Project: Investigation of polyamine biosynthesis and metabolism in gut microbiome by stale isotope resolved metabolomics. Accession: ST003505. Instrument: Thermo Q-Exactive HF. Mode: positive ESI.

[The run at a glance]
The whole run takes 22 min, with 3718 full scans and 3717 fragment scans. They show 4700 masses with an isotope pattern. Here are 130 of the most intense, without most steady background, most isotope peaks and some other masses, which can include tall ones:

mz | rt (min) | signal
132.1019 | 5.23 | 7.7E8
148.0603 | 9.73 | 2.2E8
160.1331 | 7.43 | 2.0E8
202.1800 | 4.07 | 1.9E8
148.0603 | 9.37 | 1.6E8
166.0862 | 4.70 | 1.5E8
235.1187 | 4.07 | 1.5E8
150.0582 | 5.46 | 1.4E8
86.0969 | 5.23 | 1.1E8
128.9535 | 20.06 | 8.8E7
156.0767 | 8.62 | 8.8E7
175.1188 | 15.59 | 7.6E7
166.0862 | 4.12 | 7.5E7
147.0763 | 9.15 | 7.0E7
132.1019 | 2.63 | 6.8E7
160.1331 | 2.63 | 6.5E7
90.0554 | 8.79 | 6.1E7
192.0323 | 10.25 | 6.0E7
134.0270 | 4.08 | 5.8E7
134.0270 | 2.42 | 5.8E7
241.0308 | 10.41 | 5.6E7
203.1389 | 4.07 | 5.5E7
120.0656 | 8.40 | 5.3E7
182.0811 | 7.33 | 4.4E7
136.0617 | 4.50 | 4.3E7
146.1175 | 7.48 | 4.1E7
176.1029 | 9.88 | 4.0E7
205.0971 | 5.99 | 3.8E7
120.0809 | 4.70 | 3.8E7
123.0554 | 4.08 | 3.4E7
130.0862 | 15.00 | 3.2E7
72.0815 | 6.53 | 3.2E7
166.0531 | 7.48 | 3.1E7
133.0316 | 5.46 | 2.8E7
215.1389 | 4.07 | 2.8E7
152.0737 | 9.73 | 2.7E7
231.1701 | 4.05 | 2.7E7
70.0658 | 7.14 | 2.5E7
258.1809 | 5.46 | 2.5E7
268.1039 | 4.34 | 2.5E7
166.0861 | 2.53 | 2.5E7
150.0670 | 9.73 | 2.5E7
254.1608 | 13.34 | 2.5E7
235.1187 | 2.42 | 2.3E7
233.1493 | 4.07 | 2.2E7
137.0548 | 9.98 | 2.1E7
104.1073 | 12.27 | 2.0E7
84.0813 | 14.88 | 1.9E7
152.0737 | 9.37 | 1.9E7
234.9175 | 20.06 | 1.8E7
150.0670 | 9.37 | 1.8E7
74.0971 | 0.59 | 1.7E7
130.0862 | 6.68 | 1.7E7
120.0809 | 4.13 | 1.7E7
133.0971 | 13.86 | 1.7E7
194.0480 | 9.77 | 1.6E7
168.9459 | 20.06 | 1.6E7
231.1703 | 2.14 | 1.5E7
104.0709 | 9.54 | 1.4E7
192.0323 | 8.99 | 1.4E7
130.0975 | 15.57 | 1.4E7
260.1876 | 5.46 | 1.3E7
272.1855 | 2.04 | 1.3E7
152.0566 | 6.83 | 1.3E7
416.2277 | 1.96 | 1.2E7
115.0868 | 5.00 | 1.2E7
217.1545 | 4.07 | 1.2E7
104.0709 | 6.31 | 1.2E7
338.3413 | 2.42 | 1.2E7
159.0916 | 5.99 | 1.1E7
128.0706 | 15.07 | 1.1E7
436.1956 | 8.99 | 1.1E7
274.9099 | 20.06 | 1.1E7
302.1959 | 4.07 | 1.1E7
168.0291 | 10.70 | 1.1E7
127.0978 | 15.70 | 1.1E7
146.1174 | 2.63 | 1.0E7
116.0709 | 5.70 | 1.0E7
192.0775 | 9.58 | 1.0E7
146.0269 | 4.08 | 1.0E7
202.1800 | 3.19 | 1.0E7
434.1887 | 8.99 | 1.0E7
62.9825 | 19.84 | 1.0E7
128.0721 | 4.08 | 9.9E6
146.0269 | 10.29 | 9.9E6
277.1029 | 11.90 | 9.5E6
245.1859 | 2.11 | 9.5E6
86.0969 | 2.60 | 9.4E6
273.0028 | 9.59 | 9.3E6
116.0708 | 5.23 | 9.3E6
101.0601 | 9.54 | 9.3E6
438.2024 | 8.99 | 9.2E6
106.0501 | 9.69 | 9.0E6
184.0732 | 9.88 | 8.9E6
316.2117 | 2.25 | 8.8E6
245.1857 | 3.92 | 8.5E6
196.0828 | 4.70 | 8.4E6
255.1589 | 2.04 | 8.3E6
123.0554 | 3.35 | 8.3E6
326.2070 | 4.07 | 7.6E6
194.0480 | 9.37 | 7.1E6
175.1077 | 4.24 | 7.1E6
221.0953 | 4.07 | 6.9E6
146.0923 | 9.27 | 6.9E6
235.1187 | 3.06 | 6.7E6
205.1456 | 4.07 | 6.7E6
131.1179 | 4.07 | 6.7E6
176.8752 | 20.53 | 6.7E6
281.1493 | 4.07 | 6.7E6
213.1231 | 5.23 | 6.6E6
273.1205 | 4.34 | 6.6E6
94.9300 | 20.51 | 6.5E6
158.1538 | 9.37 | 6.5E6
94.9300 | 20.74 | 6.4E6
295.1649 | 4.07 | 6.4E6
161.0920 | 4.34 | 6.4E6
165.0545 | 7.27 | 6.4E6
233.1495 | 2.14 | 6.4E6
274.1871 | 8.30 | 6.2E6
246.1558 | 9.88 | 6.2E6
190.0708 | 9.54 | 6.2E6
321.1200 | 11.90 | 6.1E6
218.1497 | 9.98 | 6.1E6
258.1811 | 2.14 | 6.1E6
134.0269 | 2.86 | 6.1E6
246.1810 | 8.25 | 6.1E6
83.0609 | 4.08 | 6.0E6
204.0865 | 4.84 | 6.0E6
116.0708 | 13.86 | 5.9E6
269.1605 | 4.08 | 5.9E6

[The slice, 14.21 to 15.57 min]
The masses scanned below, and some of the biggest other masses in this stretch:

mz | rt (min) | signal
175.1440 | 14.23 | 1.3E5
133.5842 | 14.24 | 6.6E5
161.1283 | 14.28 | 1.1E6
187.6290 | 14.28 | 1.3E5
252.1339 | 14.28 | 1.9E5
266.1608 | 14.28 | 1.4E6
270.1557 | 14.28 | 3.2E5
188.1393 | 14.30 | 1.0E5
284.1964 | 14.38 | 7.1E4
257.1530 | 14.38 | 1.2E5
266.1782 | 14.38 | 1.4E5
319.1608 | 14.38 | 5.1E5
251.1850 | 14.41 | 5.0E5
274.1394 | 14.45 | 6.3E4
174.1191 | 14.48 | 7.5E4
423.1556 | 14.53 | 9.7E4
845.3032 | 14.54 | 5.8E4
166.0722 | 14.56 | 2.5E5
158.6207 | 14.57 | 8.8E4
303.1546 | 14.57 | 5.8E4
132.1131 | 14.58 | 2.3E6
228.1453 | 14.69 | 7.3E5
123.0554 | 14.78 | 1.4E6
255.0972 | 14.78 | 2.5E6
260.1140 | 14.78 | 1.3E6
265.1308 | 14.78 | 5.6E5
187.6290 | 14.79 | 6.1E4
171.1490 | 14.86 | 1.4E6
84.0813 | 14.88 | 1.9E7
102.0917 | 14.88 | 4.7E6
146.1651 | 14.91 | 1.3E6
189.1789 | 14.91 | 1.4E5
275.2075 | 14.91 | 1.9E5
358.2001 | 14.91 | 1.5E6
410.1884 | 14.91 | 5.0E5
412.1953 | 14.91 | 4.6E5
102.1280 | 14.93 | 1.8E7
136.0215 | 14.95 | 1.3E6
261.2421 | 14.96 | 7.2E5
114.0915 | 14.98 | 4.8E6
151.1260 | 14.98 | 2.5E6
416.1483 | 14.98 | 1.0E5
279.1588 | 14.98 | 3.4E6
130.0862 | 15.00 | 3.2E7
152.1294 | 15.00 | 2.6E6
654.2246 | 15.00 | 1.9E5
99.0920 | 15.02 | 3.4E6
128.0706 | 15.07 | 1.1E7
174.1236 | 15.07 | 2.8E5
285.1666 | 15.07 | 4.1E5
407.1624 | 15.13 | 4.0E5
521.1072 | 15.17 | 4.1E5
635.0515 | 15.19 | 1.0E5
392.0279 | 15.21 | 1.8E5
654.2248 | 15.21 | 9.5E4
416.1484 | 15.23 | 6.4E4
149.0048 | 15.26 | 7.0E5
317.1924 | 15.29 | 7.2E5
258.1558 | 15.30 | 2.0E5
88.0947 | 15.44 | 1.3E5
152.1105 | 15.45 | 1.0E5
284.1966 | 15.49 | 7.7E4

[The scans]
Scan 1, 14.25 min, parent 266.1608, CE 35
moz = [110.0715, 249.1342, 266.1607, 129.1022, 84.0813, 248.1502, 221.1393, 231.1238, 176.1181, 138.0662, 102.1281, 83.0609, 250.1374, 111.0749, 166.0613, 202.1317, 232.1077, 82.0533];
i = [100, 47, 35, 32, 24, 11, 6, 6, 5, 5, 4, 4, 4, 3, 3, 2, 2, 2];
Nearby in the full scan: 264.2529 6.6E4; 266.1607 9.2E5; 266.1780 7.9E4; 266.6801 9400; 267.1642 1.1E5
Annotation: Mass differences fit NH3 to 249.1342, H2O to 248.1502. Fragments: 129.1022 C6H13N2O+, 110.0715 C5H8N3+. C12H20N5O2+; most likely C12H19N5O2 as [M+H]+. No structure assigned. (p = 0.76). Class: Carboxylic acids and derivatives.
Candidates for C12H19N5O2 [M+H]+, with the chance of each:
- NCCCCC1NC(=O)C(Cc2cnc[nH]2)NC1=O (in silico) 0.15
- something else 0.85

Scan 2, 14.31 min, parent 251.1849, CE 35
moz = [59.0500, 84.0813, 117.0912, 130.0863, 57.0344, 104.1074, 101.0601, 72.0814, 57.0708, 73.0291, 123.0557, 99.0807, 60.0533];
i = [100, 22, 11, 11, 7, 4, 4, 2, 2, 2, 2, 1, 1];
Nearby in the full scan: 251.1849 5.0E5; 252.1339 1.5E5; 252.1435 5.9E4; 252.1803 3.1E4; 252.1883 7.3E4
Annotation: Low-mass fragments fit 117.0912 C6H13O2+, 84.0813 C5H10N+. Possible markers: 84.0813 (lysine or pipecolate immonium). No formula scored well. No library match.

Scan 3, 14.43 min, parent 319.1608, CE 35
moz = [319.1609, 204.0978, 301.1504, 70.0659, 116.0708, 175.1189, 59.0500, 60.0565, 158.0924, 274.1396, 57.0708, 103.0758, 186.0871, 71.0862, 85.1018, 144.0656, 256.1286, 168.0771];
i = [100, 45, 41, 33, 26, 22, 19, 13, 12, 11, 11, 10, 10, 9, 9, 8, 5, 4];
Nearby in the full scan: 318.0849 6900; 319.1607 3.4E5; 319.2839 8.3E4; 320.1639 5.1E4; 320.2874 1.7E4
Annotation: Mass differences fit H2O to 301.1504, CH3NO to 274.1396. Fragments: 204.0978 C7H14N3O4+, 175.1189 C6H15N4O2+, 158.0924 C6H12N3O2+, 116.0708 C5H10NO2+, 70.0659 C4H8N+, 59.0500 C3H7O+. C12H23N4O6+; most likely C12H22N4O6 as [M+H]+. No structure assigned. (p = 0.85). Class: Carboxylic acids and derivatives.
Candidates for C12H22N4O6 [M+H]+, with the chance of each:
- Imidazolone A, NC(CCCN=C1NC(=O)C(CC(O)C(O)CO)N1)C(=O)O 0.32
- NC1=NC(CC(O)C(O)CO)C(=O)N1CCCC(N)C(=O)O 0.09
- N=C1NC(=O)C(CC(O)C(O)CO)N1CCCC(N)C(=O)O 0.07
- CC1(O)NC(=NCCCC(N)C(=O)O)NC(C)(C(=O)O)C1O 0.04
- something else 0.48

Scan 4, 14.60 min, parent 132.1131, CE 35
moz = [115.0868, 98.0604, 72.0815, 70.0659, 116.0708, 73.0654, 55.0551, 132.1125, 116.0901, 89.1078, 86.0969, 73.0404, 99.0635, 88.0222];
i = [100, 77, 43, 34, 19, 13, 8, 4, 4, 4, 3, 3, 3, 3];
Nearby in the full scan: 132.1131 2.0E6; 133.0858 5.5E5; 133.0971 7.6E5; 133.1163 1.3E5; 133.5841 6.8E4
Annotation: Mass differences fit NH3 to 115.0868. [M+H]+ of C5H13N3O; best candidate, uncertain: N-carbamoylputrescine, NCCCCNC(N)=O. (p = 0.67). Class: Carboximidic acids and derivatives.
Candidates for C5H13N3O [M+H]+, with the chance of each:
- N-carbamoylputrescine, NCCCCNC(N)=O 0.67
- something else 0.33

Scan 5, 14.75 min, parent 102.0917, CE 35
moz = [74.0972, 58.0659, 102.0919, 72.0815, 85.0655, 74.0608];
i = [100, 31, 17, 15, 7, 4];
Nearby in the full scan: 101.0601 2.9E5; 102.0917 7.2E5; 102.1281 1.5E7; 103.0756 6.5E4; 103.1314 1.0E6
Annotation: Composition C5H12NO+; not identified further. (p = 0.94)

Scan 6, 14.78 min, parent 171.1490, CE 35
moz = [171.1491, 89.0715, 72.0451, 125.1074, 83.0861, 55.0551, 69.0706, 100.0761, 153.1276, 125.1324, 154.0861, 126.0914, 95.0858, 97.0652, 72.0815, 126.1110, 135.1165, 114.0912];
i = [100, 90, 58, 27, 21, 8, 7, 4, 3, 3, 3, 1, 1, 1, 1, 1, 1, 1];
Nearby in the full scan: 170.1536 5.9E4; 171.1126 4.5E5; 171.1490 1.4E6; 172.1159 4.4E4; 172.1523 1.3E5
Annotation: Mass differences fit C2H6O to 125.1074. C9H19N2O+; most likely C9H18N2O as [M+H]+. No structure assigned. (p = 0.87).
Candidates for C9H18N2O [M+H]+, with the chance of each:
- 3-Cyclohexyl-1,1-dimethylurea, CN(C)C(=O)NC1CCCCC1 0.27
- something else 0.73

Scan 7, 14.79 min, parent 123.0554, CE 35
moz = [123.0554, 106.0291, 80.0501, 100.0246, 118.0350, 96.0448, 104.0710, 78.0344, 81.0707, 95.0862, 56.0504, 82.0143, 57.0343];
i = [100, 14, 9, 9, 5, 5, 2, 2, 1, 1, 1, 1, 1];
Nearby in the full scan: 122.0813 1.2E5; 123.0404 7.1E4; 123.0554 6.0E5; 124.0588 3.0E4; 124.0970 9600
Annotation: Mass differences fit NH3 to 106.0291, HCN to 96.0448, HNCO to 80.0501, CH3NO to 78.0344. Fragments: 106.0291 C6H4NO+, 80.0501 C5H6N+. Likely Nicotinamide, NC(=O)c1cccnc1 (C6H6N2O, [M+H]+). (p = 0.75). Class: Pyridines and derivatives.
Candidates for C6H6N2O [M+H]+, with the chance of each:
- Nicotinamide, NC(=O)c1cccnc1 0.75
- 4H-pyridine-4-carboxamide, NC(=O)C1C=C=NC=C1 0.12
- 5-methanimidoyl-1H-pyridin-2-one, N=Cc1ccc(=O)[nH]c1 0.05
- something else 0.08

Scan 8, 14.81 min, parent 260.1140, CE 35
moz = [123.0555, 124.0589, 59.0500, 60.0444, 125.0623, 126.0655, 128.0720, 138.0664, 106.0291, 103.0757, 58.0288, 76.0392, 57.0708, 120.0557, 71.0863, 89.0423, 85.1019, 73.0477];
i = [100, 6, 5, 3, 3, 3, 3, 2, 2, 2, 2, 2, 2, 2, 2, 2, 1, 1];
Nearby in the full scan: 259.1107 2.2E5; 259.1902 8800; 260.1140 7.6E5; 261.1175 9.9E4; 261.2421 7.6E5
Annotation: C12H14N5O2+; most likely C12H13N5O2 as [M+H]+. No structure assigned. (p = 0.81) Class: Pyridines and derivatives.

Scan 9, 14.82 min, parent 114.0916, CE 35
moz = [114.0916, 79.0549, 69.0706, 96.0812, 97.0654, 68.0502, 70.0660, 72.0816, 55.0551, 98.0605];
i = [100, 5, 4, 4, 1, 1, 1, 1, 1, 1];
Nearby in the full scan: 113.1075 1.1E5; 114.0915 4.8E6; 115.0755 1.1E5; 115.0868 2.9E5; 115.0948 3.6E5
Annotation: Composition C6H12NO+; not identified further. May be an in-source fragment. (p = 1.00)

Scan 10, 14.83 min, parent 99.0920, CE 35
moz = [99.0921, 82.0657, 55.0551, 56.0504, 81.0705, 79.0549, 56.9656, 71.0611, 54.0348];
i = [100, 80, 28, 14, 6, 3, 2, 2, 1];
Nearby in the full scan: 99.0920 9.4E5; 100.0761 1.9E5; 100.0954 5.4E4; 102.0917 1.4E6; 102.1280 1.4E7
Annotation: Composition C5H11N2+; not identified further. (p = 1.00). Class: Organonitrogen compounds.
Candidates for C5H10N2 [M+H]+, with the chance of each:
- 5-aminopentanenitrile, N#CCCCCN 0.44
- something else 0.56

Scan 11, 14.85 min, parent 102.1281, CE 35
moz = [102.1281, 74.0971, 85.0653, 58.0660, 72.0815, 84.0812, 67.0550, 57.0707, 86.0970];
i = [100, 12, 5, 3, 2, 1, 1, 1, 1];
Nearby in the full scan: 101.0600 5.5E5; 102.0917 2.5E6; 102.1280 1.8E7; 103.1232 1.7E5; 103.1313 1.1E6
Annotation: Mass differences fit C2H4 to 74.0971. Likely Triethylamine, CCN(CC)CC (C6H15N, [M+H]+). (p = 0.75). Class: Organonitrogen compounds.
Candidates for C6H15N [M+H]+, with the chance of each:
- Triethylamine, CCN(CC)CC 0.75
- something else 0.25

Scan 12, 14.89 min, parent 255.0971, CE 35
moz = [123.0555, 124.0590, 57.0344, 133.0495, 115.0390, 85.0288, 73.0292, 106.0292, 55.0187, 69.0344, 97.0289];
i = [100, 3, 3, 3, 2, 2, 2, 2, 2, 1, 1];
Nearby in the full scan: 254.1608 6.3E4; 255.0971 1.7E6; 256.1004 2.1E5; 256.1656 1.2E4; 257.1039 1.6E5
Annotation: Fragments: 133.0495 C5H9O4+, 123.0555 C6H7N2O+, 115.0390 C5H7O3+, 85.0288 C4H5O2+, 73.0292 C3H5O2+, 57.0344 C3H5O+. Level 2: Nicotinamide riboside | C11H15N2O5 | [M]+ | NC(=O)c1ccc[n+](C2OC(CO)C(O)C2O)c1. Class: Organic oxygen compounds > Organooxygen compounds.

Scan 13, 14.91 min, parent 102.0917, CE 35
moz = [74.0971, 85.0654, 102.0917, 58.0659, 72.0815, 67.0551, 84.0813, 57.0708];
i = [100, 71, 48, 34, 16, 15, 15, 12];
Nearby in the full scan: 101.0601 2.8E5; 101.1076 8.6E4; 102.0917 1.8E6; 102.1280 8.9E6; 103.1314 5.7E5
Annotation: Assigned ions: 85.0654 C5H9O+, 74.0971 C4H12N+, 72.0815 C4H10N+, 58.0659 C3H8N+. Composition C5H12NO+; not identified further. (p = 1.00)

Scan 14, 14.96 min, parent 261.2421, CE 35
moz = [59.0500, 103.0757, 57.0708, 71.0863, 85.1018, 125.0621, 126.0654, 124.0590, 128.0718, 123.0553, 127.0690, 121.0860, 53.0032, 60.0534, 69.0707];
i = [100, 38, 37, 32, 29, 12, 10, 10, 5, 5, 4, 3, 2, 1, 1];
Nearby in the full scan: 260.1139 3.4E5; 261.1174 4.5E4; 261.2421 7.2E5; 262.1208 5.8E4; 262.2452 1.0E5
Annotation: Peaks explained: 103.0757 C5H11O2+, 85.1018 C6H13+, 71.0863 C5H11+, 59.0500 C3H7O+, 57.0708 C4H9+. C15H33O3+; most likely C15H32O3 as [M+H]+. No structure assigned. (p = 0.95). Class: Organooxygen compounds.
Candidates for C15H32O3 [M+H]+, with the chance of each:
- 1-[2-(2-methoxyethoxy)ethoxy]decane, CCCCCCCCCCOCCOCCOC 0.40
- something else 0.60

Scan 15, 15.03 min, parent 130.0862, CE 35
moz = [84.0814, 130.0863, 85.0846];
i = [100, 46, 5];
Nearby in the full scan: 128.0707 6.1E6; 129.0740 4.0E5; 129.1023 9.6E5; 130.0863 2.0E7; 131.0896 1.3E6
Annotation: C6H12NO2+; most likely C6H11NO2 as [M+H]+. No structure assigned. (p = 0.98). Class: Carboxylic acids and derivatives.
Candidates for C6H11NO2 [M+H]+, with the chance of each:
- Pipecolic acid, O=C(O)C1CCCCN1 0.18
- cycloleucine, NC1(C(=O)O)CCCC1 0.08
- something else 0.74

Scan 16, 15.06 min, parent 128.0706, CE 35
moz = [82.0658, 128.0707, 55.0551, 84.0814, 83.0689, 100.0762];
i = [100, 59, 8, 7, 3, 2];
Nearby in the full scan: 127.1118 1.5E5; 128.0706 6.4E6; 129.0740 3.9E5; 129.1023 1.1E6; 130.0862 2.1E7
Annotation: Composition C6H10NO2+; not identified further. (p = 1.00).
Candidates, with the chance of each:
- O=C(O)C1=NCCCC1 as [M+H]+ 0.31
- Isoguvacine, O=C(O)C1=CCNCC1 as [M+H]+ 0.07
- O=C(O)C1CCC(O)CN1 as [M+H-H2O]+ 0.04
- 4-Methylene-proline, C=C1CNC(C(=O)O)C1 as [M+H]+ 0.04
- something else 0.54

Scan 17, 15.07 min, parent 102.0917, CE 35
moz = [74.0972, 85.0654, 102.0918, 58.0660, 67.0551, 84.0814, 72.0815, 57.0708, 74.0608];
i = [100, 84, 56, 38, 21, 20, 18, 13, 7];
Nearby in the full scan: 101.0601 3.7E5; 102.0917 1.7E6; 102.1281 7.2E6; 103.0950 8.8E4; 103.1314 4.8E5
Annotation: Composition C5H12NO+; not identified further. (p = 1.00)

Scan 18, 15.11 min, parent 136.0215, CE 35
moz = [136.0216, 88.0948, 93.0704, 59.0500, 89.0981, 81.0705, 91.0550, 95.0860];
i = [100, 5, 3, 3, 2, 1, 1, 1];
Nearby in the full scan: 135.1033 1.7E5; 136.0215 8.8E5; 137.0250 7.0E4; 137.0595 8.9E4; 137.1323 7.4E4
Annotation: No formula scored well. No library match.

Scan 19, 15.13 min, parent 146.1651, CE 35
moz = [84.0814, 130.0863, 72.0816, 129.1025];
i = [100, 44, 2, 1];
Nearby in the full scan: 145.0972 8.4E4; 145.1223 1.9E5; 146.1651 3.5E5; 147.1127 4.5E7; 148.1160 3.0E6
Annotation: Composition C7H20N3+; not identified further. A better scan would help confirm this. Much of the strong signal is not assigned to this ion.

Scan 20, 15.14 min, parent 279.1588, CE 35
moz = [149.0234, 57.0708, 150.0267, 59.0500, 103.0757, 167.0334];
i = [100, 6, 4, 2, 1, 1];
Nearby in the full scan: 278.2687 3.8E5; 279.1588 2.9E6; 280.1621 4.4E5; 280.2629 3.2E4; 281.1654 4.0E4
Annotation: Tentatively Dibutyl phthalate, CCCCOC(=O)c1ccccc1C(=O)OCCCC or a related isomer (C16H22O4, [M+H]+). (p = 0.55) Class: Benzene and substituted derivatives.

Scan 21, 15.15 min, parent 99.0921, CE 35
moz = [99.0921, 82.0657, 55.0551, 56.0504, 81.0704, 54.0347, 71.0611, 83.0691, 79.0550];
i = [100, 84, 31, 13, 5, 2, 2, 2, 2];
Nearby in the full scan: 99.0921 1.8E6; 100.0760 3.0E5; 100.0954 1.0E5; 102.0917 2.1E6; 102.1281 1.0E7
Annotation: Fragments: 82.0657 C5H8N+, 56.0504 C3H6N+, 55.0551 C4H7+. Composition C5H11N2+; not identified further. (p = 1.00). Class: Organonitrogen compounds.
Candidates for C5H10N2 [M+H]+, with the chance of each:
- 5-aminopentanenitrile, N#CCCCCN 0.44
- something else 0.56

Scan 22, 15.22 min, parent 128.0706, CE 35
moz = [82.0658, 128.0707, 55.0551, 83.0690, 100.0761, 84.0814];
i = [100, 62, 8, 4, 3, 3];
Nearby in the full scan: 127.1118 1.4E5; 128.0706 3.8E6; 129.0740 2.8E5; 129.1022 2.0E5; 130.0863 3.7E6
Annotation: Assigned ions: 82.0658 C5H8N+, 55.0551 C4H7+. Composition C6H10NO2+; not identified further. (p = 1.00).
Candidates, with the chance of each:
- O=C(O)C1=NCCCC1 as [M+H]+ 0.31
- Isoguvacine, O=C(O)C1=CCNCC1 as [M+H]+ 0.07
- O=C(O)C1CCC(O)CN1 as [M+H-H2O]+ 0.04
- 4-Methylene-proline, C=C1CNC(C(=O)O)C1 as [M+H]+ 0.04
- something else 0.54

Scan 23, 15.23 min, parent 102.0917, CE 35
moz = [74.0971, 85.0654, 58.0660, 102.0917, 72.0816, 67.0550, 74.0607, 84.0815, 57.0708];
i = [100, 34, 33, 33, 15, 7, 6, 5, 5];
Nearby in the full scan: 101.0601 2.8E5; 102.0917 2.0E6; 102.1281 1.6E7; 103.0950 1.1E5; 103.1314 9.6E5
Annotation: Composition C5H12NO+; not identified further. (p = 0.94)

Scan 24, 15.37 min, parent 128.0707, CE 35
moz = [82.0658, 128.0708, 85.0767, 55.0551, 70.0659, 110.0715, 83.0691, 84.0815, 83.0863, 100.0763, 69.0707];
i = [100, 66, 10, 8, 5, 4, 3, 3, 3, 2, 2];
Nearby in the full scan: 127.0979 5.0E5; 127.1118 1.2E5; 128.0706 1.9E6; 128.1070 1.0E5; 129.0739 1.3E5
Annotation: Composition C6H10NO2+; not identified further. (p = 1.00)

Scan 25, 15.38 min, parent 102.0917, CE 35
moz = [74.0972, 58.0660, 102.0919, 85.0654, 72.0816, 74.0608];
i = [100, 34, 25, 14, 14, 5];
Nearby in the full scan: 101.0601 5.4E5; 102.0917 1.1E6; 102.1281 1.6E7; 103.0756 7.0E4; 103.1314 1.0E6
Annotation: Composition C5H12NO+; not identified further. (p = 0.94)

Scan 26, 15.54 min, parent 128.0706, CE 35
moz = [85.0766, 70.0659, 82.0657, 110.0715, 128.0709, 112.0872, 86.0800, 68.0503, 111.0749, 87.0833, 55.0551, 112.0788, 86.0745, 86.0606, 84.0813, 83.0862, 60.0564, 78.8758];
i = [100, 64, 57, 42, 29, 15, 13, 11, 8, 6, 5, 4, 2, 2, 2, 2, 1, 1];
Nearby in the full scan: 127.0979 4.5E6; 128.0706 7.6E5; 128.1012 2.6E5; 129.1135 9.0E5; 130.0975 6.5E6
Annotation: Mass differences fit CH2O2 to 82.0657, C2H4O2 to 68.0503. C6H10NO2+; most likely C6H9NO2 as [M+H]+. No structure assigned.

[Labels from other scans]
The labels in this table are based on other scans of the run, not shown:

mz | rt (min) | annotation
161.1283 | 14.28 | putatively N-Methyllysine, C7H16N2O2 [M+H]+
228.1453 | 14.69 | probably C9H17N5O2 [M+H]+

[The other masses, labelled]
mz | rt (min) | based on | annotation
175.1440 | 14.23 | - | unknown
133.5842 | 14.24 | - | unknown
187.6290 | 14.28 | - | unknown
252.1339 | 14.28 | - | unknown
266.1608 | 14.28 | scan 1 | probably C12H19N5O2 [M+H]+
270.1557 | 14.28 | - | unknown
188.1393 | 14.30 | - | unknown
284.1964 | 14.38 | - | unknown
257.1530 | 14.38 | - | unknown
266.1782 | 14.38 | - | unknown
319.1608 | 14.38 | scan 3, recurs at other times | probably C12H22N4O6 [M+H]+ (perhaps background, or a peak's tail)
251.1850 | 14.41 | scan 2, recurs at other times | unknown (perhaps background, or a peak's tail)
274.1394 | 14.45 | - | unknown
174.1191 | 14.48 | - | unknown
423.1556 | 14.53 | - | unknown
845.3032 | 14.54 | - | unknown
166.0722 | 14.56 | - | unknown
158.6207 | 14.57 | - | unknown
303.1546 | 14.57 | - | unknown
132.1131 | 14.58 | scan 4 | tentatively N-carbamoylputrescine, C5H13N3O [M+H]+
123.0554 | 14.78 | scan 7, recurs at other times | likely Nicotinamide, C6H6N2O [M+H]+ (perhaps background, or a peak's tail)
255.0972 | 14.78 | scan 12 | putatively Nicotinamide riboside, C11H15N2O5 [M]+
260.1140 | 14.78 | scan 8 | probably C12H13N5O2 [M+H]+
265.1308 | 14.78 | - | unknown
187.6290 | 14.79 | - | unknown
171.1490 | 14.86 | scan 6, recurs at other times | probably C9H18N2O [M+H]+ (perhaps background, or a peak's tail)
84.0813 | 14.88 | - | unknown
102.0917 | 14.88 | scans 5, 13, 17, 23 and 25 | C5H12NO+
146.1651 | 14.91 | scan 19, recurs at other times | probably C7H20N3+ (the spectrum may be mixed) (perhaps background, or a peak's tail)
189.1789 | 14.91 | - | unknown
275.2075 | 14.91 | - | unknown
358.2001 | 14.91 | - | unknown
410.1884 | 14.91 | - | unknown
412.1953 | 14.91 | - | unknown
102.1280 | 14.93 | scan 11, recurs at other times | likely Triethylamine, C6H15N [M+H]+, usually a lab contaminant (perhaps background, or a peak's tail)
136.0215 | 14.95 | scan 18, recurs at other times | unknown (perhaps background, or a peak's tail)
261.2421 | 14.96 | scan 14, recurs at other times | probably C15H32O3 [M+H]+ (perhaps background, or a peak's tail)
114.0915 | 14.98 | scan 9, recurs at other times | C6H12NO+ (perhaps background, or a peak's tail)
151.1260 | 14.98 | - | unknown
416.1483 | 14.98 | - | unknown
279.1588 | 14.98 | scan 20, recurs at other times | tentatively Dibutyl phthalate or an isomer, C16H22O4 [M+H]+, usually a lab contaminant (perhaps background, or a peak's tail)
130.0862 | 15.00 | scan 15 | probably C6H11NO2 [M+H]+
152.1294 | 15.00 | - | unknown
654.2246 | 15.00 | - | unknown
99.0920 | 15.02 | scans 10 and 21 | C5H11N2+
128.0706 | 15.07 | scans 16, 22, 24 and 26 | probably C6H9NO2 [M+H]+
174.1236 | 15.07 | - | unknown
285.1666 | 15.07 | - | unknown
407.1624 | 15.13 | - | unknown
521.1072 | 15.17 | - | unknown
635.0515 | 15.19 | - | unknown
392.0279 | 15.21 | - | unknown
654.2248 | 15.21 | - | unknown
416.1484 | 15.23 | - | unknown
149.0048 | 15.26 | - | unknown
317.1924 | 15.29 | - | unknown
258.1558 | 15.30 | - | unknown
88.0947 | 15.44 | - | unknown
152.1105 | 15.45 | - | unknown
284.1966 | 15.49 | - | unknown